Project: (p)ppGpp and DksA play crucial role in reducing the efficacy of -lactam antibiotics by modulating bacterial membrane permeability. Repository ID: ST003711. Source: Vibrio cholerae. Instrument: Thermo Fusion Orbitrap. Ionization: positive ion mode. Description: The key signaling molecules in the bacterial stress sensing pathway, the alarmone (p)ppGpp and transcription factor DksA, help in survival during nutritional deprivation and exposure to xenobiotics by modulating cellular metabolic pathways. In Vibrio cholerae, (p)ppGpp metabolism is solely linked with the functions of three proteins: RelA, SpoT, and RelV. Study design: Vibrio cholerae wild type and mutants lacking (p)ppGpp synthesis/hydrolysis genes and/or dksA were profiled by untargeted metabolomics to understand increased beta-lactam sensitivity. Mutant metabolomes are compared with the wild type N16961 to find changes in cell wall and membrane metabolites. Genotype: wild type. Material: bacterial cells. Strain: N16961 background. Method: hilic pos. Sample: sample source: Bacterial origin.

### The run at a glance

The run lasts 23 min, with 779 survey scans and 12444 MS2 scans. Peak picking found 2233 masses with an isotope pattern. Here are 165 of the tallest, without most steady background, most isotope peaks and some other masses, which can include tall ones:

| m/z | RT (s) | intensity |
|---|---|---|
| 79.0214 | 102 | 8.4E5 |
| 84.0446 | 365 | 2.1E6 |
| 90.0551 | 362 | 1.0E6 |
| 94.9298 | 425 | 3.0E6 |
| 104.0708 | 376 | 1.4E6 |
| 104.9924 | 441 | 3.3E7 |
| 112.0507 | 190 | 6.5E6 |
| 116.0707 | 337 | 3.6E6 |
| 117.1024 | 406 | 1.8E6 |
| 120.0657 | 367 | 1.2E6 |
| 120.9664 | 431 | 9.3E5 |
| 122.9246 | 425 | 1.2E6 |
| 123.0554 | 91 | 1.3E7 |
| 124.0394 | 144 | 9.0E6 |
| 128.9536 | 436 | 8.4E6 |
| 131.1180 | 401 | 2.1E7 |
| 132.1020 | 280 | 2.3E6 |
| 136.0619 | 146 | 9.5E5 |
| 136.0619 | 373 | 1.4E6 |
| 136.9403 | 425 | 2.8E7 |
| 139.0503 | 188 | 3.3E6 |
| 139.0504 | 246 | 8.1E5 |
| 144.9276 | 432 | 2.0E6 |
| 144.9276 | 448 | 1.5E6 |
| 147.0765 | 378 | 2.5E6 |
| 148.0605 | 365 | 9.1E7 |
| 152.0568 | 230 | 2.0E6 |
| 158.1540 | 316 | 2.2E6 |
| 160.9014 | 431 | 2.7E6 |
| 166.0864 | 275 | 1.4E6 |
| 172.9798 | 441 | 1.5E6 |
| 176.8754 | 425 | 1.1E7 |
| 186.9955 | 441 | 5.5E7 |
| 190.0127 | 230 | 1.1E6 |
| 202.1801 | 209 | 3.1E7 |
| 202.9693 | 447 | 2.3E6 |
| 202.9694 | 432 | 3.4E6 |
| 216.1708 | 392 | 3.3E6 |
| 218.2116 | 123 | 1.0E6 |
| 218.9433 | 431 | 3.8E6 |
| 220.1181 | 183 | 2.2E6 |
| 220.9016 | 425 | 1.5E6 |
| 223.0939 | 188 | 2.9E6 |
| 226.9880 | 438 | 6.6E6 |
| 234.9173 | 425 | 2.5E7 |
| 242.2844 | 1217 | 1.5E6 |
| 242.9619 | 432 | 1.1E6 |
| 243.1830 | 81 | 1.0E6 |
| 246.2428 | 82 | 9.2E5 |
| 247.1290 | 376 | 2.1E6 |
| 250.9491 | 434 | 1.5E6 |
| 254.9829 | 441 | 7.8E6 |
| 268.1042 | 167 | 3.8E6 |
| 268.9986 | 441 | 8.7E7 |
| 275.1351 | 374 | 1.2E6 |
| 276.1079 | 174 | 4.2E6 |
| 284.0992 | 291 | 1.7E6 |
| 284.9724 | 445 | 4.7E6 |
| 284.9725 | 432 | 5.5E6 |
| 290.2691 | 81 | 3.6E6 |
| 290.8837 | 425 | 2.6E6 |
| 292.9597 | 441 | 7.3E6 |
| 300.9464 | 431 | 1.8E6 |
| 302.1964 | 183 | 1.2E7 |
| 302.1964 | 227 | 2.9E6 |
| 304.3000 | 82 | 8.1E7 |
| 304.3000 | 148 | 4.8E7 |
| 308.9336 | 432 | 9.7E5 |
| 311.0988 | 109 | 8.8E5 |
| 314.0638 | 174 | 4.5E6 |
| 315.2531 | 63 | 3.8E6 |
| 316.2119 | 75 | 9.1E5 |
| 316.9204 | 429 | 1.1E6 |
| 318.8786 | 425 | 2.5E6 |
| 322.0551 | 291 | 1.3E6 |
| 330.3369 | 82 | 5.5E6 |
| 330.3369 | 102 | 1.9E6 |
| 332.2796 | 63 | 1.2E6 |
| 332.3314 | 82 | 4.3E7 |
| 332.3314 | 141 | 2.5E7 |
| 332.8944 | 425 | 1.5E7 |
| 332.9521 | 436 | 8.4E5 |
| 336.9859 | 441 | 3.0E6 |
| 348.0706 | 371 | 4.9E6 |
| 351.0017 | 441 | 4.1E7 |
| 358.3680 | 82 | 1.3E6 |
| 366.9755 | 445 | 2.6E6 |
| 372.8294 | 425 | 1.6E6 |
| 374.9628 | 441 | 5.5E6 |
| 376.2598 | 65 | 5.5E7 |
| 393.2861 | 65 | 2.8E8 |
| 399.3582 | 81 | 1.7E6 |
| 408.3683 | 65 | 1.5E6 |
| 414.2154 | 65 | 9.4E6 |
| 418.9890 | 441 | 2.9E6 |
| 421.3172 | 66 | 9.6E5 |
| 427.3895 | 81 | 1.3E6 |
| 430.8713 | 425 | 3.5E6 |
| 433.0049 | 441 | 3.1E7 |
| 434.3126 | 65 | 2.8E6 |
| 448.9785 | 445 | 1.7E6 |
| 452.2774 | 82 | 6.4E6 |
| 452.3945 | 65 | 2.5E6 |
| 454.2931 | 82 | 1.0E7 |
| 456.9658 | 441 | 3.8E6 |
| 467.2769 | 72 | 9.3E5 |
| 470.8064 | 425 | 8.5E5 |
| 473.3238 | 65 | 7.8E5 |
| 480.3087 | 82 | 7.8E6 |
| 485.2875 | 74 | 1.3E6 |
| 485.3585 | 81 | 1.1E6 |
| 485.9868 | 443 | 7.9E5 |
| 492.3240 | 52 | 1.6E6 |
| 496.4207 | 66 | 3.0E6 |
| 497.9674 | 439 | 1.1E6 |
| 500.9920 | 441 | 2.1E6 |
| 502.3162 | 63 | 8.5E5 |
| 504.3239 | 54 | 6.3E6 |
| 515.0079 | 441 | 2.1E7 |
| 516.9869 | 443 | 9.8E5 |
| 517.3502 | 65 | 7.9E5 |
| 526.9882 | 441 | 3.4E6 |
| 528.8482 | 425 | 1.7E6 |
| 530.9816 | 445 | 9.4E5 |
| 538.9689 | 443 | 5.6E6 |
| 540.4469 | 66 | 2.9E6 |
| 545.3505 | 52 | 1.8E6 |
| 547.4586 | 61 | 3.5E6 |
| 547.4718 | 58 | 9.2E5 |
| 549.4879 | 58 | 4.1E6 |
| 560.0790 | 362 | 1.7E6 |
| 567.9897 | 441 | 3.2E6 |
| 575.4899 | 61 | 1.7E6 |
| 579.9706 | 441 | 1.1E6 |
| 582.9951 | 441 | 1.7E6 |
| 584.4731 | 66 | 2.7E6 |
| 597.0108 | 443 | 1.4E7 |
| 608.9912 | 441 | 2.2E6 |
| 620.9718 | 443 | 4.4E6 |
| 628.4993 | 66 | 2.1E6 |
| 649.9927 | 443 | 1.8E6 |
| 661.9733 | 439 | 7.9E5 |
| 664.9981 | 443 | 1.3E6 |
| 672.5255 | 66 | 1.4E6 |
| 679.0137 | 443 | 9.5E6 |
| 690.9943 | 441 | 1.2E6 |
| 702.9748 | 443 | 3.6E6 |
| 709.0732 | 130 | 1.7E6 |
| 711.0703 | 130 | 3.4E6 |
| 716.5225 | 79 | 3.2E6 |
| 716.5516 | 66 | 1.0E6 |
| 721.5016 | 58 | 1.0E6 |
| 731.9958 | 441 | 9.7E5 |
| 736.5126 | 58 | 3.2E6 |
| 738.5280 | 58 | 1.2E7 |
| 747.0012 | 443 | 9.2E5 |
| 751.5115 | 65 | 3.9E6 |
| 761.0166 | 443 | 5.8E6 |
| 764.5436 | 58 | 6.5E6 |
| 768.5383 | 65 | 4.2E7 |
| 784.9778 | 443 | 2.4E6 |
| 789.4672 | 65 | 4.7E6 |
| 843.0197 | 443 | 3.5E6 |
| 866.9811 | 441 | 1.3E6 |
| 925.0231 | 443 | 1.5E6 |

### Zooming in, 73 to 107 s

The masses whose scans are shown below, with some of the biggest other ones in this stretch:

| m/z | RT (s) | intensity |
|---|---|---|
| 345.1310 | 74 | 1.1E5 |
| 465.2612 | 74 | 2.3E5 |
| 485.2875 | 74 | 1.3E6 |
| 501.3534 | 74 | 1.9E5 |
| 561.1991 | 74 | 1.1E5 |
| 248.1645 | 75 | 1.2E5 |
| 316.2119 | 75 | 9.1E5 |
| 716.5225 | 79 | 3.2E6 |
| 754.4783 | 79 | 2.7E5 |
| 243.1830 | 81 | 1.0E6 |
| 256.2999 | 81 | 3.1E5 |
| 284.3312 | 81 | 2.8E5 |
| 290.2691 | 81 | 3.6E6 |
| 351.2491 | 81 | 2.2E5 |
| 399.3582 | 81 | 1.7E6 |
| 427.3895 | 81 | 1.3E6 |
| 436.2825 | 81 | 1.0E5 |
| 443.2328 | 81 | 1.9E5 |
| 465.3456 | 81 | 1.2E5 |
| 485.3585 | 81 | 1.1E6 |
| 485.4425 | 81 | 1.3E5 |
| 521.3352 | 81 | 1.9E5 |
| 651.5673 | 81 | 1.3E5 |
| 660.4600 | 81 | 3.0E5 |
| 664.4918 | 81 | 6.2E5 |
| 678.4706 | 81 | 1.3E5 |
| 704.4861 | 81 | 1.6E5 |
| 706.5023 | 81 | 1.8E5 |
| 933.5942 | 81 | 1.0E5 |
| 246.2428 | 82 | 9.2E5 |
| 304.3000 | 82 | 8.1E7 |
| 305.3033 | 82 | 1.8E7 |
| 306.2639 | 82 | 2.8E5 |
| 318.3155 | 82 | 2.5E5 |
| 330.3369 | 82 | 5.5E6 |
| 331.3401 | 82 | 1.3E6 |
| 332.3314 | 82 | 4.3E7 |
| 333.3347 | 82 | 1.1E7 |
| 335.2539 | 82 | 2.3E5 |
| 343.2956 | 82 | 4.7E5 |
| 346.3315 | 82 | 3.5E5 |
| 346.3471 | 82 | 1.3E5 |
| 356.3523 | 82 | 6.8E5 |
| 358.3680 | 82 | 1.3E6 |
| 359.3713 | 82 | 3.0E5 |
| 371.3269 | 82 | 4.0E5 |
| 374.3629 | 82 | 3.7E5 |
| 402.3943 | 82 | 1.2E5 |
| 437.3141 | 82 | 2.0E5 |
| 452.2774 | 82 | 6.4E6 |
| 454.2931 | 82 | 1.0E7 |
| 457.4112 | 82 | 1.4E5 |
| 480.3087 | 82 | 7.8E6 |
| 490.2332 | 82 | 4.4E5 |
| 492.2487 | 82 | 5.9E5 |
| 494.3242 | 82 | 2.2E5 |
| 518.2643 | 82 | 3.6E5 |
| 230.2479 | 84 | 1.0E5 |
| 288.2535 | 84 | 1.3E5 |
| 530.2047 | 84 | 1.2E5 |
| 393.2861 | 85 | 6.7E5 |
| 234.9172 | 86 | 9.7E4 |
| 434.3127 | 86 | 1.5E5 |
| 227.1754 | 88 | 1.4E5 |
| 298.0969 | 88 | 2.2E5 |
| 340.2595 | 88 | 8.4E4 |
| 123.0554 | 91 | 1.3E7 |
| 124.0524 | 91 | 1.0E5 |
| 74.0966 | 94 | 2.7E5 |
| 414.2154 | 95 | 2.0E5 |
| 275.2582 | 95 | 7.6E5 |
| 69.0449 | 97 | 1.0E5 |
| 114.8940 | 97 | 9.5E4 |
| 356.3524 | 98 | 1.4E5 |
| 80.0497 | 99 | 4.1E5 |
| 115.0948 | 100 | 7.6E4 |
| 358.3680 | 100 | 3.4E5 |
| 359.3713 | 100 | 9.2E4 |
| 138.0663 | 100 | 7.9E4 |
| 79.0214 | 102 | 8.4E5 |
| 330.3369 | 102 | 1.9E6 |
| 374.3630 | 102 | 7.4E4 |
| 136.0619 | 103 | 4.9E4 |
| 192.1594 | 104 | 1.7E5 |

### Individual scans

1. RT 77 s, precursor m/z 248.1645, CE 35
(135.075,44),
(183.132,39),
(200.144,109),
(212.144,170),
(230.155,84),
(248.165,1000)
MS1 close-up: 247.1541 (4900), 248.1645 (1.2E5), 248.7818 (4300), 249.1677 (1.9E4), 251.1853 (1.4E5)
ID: C15H22NO2+; most likely C15H21NO2 as [M+H]+. No structure assigned.
Assigned peaks: 248.165 C15H22NO2+ (precursor) | 230.155 C15H20NO+ | 212.144 C15H18N+ | 200.144 C14H18N+

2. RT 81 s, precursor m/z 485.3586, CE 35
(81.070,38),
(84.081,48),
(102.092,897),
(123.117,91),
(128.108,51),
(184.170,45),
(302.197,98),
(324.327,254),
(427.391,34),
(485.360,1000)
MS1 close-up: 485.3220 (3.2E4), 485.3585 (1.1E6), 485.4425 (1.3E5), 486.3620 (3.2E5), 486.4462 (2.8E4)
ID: The ion is C26H49N2O6+.
Assigned peaks: 485.360 C26H49N2O6+ (precursor) | 324.327 C21H42NO+ | 302.197 C15H28NO5+ | 184.170 C11H22NO+ | 128.108 C7H14NO+ | 123.117 C9H15+ | 102.092 C5H12NO+ | 84.081 C5H10N+ | 81.070 C6H9+

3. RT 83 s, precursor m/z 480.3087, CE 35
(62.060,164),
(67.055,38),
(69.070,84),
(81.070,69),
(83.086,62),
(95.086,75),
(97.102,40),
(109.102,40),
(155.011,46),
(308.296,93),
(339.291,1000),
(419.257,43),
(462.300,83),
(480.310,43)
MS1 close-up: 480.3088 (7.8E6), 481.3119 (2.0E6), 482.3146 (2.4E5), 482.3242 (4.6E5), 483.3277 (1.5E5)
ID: [M+H]+ of LPE 18:1, C23H46NO7P (rule-based lipid annotation).
Assigned peaks: 480.310 C23H47NO7P+ (precursor) | 462.300 C23H45NO6P+ | 419.257 C21H40O6P+ | 339.291 C21H39O3+ | 308.296 C20H38NO+ | 155.011 C3H8O5P+ | 97.102 C7H13+ | 95.086 C7H11+ | 83.086 C6H11+ | 81.070 C6H9+ | 69.070 C5H9+ | 62.060 C2H8NO+

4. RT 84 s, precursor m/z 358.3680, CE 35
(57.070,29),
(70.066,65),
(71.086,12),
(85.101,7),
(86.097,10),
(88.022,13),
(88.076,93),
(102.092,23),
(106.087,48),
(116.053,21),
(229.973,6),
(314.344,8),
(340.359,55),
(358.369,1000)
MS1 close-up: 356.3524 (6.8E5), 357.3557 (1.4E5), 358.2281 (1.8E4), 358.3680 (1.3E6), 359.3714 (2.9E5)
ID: The ion is C22H48NO2+.
Assigned peaks: 358.369 C22H48NO2+ (precursor) | 340.359 C22H46NO+ | 314.344 C20H44NO+ | 85.101 C6H13+ | 71.086 C5H11+ | 57.070 C4H9+

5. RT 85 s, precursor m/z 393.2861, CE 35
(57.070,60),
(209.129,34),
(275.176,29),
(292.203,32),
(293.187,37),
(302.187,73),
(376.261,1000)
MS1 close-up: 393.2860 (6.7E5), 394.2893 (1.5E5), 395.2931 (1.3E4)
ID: Tentatively CC(C)(C)C(=O)Nc1cc(NC(=O)C(C)(C)C)cc(NC(=O)C(C)(C)C)c1 (C21H33N3O3, [M+NH4]+).
Candidates for C21H33N3O3 [M+NH4]+, with the chance of each: CC(C)(C)C(=O)Nc1cc(NC(=O)C(C)(C)C)cc(NC(=O)C(C)(C)C)c1 0.66 | N-[3,5-bis(2-methylbutanoylamino)phenyl]-2-methylbutanamide, CCC(C)C(=O)Nc1cc(NC(=O)C(C)CC)cc(NC(=O)C(C)CC)c1 0.05 | something else 0.29
Assigned peaks: 376.261 C21H34N3O3+ | 57.070 C4H9+

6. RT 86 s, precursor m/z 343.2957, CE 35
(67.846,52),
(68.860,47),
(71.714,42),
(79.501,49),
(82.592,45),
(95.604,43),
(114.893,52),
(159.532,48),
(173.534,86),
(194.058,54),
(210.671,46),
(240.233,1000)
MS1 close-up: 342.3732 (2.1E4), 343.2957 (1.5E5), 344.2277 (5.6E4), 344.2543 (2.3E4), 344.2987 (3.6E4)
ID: The ion is C19H39N2O3+.
Assigned peaks: 240.233 C15H30NO+

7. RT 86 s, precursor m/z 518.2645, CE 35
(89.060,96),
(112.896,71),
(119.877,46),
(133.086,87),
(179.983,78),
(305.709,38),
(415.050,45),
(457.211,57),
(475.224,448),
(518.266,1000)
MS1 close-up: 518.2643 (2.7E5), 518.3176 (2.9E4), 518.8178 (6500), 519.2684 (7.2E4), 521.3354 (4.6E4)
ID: Elutes with scan 3, and the two masses fit one molecule, C23H46NO7P, as [M+H]+ there and [M+K]+ here. Likely the lipid LPE 18:1 (C23H46NO7P, [M+K]+). Another ion of the same compound would help confirm this.
Assigned peaks: 518.266 C23H46KNO7P+ (precursor) | 475.224 C21H41KO7P+ | 179.983 C2H8KNO4P+ | 133.086 C6H13O3+ | 89.060 C4H9O2+

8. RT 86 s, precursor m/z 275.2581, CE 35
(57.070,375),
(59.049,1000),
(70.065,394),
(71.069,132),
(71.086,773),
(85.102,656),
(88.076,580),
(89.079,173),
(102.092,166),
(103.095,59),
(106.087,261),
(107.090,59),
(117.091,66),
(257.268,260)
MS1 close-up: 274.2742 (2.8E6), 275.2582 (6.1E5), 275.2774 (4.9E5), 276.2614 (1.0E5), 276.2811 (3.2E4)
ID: Fragments with one fitting formula: 117.091 C6H13O2+, 85.102 C6H13+, 71.086 C5H11+, 70.065 C4H8N+, 59.049 C3H7O+, 57.070 C4H9+. Often a marker: 70.065 (proline immonium); isomers are possible. No confident formula. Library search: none.

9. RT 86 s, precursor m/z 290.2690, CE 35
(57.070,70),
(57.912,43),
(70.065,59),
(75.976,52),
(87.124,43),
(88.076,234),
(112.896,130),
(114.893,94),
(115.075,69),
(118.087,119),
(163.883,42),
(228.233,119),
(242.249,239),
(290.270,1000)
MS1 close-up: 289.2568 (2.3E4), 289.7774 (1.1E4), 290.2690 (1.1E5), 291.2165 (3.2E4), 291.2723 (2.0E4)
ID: Best ion formula, uncertain: C16H36NO3+.
Assigned peaks: 290.270 C16H36NO3+ (precursor) | 242.249 C15H32NO+ | 228.233 C14H30NO+ | 118.087 C5H12NO2+ | 115.075 C6H11O2+ | 88.076 C4H10NO+ | 70.065 C4H8N+ | 57.070 C4H9+

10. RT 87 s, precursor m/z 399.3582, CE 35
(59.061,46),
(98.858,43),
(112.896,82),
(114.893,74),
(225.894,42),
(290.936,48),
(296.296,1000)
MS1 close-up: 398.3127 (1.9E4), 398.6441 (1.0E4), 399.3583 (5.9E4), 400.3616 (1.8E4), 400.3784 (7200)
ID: Tentatively pendecamaine, CCCCCCCCCCCCCCCC(=O)NCCC[N+](C)(C)CC(=O)[O-] or a related isomer (C23H46N2O3, [M+H]+).
Assigned peaks: 296.296 C19H38NO+ | 59.061 C2H7N2+

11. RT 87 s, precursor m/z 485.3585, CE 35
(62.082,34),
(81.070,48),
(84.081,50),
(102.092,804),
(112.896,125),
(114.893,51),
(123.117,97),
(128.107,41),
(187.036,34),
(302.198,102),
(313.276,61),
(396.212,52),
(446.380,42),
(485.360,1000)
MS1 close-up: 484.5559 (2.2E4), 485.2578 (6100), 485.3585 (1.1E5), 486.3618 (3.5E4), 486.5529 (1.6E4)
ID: Tentatively CC1(C)CC(OC(=O)CCC(=O)OC2CC(C)(C)N(CCO)C(C)(C)C2)CC(C)(C)N1CCO (C26H48N2O6, [M+H]+).
Candidates for C26H48N2O6 [M+H]+, with the chance of each: CC1(C)CC(OC(=O)CCC(=O)OC2CC(C)(C)N(CCO)C(C)(C)C2)CC(C)(C)N1CCO 0.70 | CCON1C(C)(C)CC(OC(=O)CCC(=O)OC2CC(C)(C)N(OCC)C(C)(C)C2)CC1(C)C 0.04 | something else 0.26
Assigned peaks: 485.360 C26H49N2O6+ (precursor) | 313.276 C19H37O3+ | 302.198 C15H28NO5+ | 187.036 C6H7N2O5+ | 128.107 C7H14NO+ | 123.117 C9H15+ | 102.092 C5H12NO+ | 84.081 C5H10N+ | 81.070 C6H9+

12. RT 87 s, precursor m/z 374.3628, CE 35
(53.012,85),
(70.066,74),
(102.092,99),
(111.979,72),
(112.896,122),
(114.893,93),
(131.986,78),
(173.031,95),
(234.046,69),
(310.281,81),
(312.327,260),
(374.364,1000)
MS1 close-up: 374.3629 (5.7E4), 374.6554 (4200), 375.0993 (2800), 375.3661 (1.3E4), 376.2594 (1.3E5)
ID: Best ion formula, uncertain: C22H48NO3+.

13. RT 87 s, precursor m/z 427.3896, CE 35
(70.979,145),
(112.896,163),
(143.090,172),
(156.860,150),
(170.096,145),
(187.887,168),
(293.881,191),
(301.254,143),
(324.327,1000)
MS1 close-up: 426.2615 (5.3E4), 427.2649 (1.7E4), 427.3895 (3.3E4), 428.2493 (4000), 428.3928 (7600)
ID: Best ion formula, uncertain: C25H51N2O3+.

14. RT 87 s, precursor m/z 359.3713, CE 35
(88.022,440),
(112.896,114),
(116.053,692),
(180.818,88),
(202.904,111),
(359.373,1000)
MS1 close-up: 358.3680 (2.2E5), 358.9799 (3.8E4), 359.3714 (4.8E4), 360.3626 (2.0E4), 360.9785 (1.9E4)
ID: The ion is C22H48NO2+. The selected precursor is its M+1 isotope peak.

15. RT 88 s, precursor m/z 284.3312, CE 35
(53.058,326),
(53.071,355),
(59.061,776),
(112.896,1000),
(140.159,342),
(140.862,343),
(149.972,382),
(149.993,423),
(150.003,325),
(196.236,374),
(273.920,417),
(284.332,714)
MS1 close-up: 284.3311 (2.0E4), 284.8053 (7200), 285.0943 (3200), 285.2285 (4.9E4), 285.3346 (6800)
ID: Best ion formula, uncertain: C19H42N+. This scan alone may not settle the call. Some main peaks are unassigned, so the spectrum may be mixed.

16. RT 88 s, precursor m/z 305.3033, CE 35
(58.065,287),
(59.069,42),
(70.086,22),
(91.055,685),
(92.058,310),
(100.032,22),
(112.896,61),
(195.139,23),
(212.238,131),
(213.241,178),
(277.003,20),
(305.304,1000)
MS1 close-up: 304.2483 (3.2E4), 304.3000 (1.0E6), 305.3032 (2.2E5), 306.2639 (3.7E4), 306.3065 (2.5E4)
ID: Tentatively Benzododecinium, CCCCCCCCCCCC[N+](C)(C)Cc1ccccc1 or a related isomer (C21H38N, [M]+). The selected precursor is its M+1 isotope peak.

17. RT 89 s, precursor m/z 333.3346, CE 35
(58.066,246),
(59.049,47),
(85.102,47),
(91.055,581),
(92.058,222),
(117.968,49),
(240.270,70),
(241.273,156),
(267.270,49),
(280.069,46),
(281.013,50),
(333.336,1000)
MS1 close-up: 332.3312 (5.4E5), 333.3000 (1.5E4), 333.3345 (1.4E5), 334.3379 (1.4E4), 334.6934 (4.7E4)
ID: Likely Benzyl-dimethyl-tetradecylammonium, CCCCCCCCCCCCCC[N+](C)(C)Cc1ccccc1 or a close isomer (C23H42N, [M]+). Likely class: Benzene and substituted derivatives. The selected precursor is its M+1 isotope peak.

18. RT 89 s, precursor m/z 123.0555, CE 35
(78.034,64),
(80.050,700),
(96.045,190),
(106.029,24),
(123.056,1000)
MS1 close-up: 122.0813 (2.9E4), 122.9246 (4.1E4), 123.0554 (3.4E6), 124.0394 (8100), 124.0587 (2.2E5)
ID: Likely Nicotinamide, NC(=O)c1cccnc1 or a close isomer (C6H6N2O, [M+H]+).
Candidates for C6H6N2O [M+H]+, with the chance of each: Nicotinamide, NC(=O)c1cccnc1 0.45 | something else 0.55
Assigned peaks: 123.056 C6H7N2O+ (precursor) | 96.045 C5H6NO+ | 80.050 C5H6N+ | 78.034 C5H4N+

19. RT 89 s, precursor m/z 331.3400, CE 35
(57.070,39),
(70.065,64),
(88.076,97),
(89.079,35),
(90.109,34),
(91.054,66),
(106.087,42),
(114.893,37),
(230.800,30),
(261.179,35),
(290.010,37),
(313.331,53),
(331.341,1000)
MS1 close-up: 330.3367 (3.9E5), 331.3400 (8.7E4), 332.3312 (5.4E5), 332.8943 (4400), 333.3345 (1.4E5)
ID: The ion is C20H44NO2+. The selected precursor is its M+1 isotope peak.

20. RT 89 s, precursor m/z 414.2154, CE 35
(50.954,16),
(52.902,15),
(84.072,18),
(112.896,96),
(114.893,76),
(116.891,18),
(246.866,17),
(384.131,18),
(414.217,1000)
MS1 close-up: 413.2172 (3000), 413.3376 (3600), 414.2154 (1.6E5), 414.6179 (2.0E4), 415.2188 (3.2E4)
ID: The ion is C21H33KN3O3+. Another ion of the same compound would help confirm this.

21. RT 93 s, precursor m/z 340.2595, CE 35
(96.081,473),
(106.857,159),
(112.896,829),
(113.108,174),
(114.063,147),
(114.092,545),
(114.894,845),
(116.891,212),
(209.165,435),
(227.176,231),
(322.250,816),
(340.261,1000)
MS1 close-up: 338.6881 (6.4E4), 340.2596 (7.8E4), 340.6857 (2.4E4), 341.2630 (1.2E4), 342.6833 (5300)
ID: The ion is C18H34N3O3+.
Assigned peaks: 340.261 C18H34N3O3+ (precursor) | 322.250 C18H32N3O2+ | 227.176 C12H23N2O2+ | 209.165 C12H21N2O+ | 114.092 C6H12NO+ | 113.108 C6H13N2+ | 96.081 C6H10N+

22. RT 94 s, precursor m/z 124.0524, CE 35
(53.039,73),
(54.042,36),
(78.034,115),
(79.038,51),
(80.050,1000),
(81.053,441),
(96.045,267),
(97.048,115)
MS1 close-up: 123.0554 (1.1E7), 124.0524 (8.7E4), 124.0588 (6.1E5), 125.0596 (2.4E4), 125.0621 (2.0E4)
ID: Fragments with one fitting formula: 96.045 C5H6NO+, 80.050 C5H6N+, 78.034 C5H4N+, 53.039 C4H5+. No confident formula. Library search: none. The spectrum may be mixed.

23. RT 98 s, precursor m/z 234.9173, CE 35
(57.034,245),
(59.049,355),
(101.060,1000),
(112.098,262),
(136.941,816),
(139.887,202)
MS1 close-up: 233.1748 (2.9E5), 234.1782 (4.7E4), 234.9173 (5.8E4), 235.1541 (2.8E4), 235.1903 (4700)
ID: Mass differences fit H3PO4 to 136.941. No confident formula. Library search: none. The spectrum may be mixed.

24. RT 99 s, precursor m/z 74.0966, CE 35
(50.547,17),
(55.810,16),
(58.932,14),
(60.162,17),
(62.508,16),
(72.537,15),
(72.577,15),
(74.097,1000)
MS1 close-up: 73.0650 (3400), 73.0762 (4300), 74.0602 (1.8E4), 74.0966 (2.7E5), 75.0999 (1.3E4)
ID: The ion is C4H12N+. This scan alone may not settle the call.

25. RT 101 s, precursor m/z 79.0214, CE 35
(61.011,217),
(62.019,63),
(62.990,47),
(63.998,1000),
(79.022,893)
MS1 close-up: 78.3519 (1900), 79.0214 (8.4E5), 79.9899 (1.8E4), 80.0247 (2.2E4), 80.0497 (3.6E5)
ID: Likely Dimethyl sulfoxide, C[S+](C)[O-] or a close isomer (C2H6OS, [M+H]+).
Candidates for C2H6OS [M+H]+, with the chance of each: Dimethyl sulfoxide, C[S+](C)[O-] 0.45 | something else 0.55
Assigned peaks: 79.022 C2H7OS+ (precursor) | 62.990 CH3OS+ | 61.011 C2H5S+

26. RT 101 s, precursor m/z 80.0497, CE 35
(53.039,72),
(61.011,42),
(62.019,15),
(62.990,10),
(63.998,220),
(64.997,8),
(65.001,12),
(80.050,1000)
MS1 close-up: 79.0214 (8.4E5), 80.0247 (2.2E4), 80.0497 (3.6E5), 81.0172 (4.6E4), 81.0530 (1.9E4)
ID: The ion is C5H6N+. This scan alone may not settle the call.

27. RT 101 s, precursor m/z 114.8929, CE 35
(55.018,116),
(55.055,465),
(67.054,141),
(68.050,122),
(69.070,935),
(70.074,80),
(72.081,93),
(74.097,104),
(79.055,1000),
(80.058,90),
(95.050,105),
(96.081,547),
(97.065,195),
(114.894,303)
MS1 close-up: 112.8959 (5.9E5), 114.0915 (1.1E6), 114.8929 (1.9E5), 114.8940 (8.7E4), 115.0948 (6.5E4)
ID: No confident formula. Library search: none.

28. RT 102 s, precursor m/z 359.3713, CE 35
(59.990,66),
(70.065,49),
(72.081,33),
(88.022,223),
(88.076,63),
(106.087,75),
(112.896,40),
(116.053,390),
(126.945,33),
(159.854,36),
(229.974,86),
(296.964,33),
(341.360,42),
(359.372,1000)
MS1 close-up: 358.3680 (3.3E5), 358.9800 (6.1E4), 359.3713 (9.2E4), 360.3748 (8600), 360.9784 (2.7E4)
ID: The ion is C22H48NO2+. The selected precursor is its M+1 isotope peak.

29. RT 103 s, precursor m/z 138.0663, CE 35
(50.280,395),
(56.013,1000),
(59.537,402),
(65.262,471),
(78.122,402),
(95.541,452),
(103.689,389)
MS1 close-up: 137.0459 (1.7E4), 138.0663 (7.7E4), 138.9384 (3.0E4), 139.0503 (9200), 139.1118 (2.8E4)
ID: The ion is C6H8N3O+. This scan alone may not settle the call. Some main peaks are unassigned, so the spectrum may be mixed.

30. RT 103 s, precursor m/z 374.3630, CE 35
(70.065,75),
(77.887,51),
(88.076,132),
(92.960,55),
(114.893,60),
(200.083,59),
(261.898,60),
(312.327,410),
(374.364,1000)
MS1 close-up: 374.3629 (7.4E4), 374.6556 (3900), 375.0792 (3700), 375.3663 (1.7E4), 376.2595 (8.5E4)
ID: Tentatively 2-[hexadecyl-[2-(2-hydroxyethoxy)ethyl]amino]ethanol, CCCCCCCCCCCCCCCCN(CCO)CCOCCO or a related isomer (C22H47NO3, [M+H]+).
Assigned peaks: 374.364 C22H48NO3+ (precursor) | 312.327 C20H42NO+ | 88.076 C4H10NO+ | 70.065 C4H8N+

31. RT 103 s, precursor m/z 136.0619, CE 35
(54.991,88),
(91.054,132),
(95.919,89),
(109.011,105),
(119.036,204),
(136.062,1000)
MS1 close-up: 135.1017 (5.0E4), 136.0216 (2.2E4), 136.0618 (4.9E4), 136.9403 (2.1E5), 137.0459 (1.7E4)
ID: The ion is C5H6N5+.

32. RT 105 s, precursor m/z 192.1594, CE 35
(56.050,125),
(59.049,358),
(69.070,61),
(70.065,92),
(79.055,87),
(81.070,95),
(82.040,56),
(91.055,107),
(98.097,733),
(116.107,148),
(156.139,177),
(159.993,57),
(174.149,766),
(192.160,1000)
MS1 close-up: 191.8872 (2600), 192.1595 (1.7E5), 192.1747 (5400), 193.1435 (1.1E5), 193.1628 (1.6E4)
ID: Formula C9H21NO3, ion [M+H]+. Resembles Triisopropanolamine (CC(O)CN(CC(C)O)CC(C)O) but not peak for peak; possibly an isomer.
Assigned peaks: 192.160 C9H22NO3+ (precursor) | 174.149 C9H20NO2+ | 156.139 C9H18NO+ | 116.107 C6H14NO+ | 98.097 C6H12N+ | 81.070 C6H9+ | 79.055 C6H7+ | 70.065 C4H8N+ | 69.070 C5H9+ | 59.049 C3H7O+ | 56.050 C3H6N+

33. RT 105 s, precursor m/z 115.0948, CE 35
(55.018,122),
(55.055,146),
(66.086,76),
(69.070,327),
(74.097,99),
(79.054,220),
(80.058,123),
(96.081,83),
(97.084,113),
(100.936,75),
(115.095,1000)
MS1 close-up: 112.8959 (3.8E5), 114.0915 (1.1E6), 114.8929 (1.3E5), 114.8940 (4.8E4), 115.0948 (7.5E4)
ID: Tentatively Caprolactam, OC1=NCCCCC1 (C6H11NO, [M+H]+). The selected precursor is its M+1 isotope peak. The spectrum may be mixed.

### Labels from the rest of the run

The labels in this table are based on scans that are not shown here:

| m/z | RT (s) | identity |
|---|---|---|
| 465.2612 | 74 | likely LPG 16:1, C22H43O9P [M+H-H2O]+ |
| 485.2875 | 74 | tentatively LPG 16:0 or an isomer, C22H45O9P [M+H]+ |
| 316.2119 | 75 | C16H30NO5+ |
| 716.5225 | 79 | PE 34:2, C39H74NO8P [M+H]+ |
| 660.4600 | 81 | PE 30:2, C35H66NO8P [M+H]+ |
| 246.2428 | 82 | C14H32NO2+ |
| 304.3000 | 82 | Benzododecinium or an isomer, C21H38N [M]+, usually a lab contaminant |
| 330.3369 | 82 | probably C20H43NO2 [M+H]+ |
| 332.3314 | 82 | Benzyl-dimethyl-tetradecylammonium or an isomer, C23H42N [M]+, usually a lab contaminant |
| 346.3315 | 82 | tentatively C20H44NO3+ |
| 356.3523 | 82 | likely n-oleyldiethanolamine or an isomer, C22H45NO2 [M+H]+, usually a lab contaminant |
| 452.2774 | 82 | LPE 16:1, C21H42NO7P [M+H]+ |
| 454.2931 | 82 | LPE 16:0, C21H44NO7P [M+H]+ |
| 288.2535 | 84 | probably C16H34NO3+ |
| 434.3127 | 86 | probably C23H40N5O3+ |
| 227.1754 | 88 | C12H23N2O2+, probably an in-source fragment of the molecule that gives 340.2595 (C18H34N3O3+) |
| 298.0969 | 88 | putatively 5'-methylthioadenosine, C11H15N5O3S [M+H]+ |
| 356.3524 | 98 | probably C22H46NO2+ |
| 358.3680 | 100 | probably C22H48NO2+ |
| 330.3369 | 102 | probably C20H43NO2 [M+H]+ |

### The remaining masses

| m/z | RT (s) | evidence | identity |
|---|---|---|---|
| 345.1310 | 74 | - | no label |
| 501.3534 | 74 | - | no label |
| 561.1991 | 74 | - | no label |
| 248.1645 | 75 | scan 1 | probably C15H21NO2 [M+H]+ |
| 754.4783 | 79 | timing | probably [M+K]+ of the molecule that gives 716.5225 (PE 34:2) |
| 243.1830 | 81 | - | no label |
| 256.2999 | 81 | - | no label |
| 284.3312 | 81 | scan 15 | tentatively C19H42N+ (the spectrum may be mixed) |
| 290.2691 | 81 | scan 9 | tentatively C16H36NO3+ |
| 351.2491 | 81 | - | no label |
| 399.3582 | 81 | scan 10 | tentatively pendecamaine or an isomer, C23H46N2O3 [M+H]+, usually a lab contaminant |
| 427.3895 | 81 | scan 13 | tentatively C25H51N2O3+ |
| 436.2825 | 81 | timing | probably [M+H-H2O]+ of the molecule that gives 454.2931 (LPE 16:0) |
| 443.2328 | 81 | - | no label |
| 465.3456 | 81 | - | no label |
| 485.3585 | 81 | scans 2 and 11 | tentatively CC1(C)CC(OC(=O)CCC(=O)OC2CC(C)(C)N(CCO)C(C)(C)C2)CC(C)(C)N1CCO, C26H48N2O6 [M+H]+, usually a lab contaminant |
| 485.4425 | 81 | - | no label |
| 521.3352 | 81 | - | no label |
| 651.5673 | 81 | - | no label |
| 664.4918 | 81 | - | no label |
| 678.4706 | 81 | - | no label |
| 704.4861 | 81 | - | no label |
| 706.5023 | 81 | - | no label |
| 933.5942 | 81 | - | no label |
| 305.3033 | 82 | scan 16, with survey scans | probably an isotope peak of 304.3000 |
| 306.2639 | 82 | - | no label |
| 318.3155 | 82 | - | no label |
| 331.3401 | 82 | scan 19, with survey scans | probably an isotope peak of 330.3369 |
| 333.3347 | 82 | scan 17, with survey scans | probably an isotope peak of 332.3314 |
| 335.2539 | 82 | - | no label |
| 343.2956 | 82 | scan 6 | C19H39N2O3+ |
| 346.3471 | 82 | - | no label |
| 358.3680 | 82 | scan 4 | C22H48NO2+ |
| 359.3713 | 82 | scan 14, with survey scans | probably an isotope peak of 358.3680 |
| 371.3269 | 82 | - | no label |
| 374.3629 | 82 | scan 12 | tentatively C22H48NO3+ |
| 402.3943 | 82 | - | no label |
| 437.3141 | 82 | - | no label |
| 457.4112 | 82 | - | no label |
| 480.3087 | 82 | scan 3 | LPE 18:1, C23H46NO7P [M+H]+ |
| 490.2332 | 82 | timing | probably [M+K]+ of the molecule that gives 452.2774 (LPE 16:1) |
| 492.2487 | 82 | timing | probably [M+K]+ of the molecule that gives 454.2931 (LPE 16:0) |
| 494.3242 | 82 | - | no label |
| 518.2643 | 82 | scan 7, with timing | probably [M+K]+ of the molecule that gives 480.3087 (LPE 18:1) |
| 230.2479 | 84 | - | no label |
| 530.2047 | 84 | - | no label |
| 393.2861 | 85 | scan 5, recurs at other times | tentatively CC(C)(C)C(=O)Nc1cc(NC(=O)C(C)(C)C)cc(NC(=O)C(C)(C)C)c1, C21H33N3O3 [M+NH4]+, usually a lab contaminant (perhaps background, or a peak's tail) |
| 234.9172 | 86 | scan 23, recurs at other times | no label (perhaps background, or a peak's tail) |
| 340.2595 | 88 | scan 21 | C18H34N3O3+ |
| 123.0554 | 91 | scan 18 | likely Nicotinamide or an isomer, C6H6N2O [M+H]+ |
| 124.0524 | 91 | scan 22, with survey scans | probably an isotope peak of 123.0554 |
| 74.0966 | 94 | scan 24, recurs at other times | probably C4H12N+ (perhaps background, or a peak's tail) |
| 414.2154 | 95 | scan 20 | probably C21H33KN3O3+ |
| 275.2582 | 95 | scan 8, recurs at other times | no label (perhaps background, or a peak's tail) |
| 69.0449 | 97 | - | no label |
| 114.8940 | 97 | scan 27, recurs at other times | no label (perhaps background, or a peak's tail) |
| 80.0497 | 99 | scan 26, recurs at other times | probably C5H6N+ (perhaps background, or a peak's tail) |
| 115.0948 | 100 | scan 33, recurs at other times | perhaps an isotope peak of C6H12NO+ (perhaps background, or a peak's tail) |
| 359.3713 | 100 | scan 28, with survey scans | probably an isotope peak of 358.3680 |
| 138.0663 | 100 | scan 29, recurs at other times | probably C6H8N3O+ (the spectrum may be mixed) (perhaps background, or a peak's tail) |
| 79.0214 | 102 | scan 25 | likely Dimethyl sulfoxide or an isomer, C2H6OS [M+H]+, usually a lab contaminant |
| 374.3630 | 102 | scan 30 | tentatively 2-[hexadecyl-[2-(2-hydroxyethoxy)ethyl]amino]ethanol or an isomer, C22H47NO3 [M+H]+, usually a lab contaminant |
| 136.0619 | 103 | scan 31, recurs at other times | probably C5H6N5+ (perhaps background, or a peak's tail) |
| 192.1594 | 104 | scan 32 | tentatively Triisopropanolamine or an isomer, C9H21NO3 [M+H]+, usually a lab contaminant |

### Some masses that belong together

- At 79 s, 2 masses probably come from one molecule, PE 34:2 (C39H74NO8P): 716.5225 [M+H]+ and 754.4783 [M+K]+.
- At 82 s, 2 masses probably come from one molecule, LPE 18:1 (C23H46NO7P): 480.3087 [M+H]+ and 518.2643 [M+K]+.
- At 82 s, 3 masses probably come from one molecule, LPE 16:0 (C21H44NO7P): 454.2931 [M+H]+, 492.2487 [M+K]+ and 436.2825 [M+H-H2O]+.
- At 82 s, 2 masses probably come from one molecule, LPE 16:1 (C21H42NO7P): 452.2774 [M+H]+ and 490.2332 [M+K]+.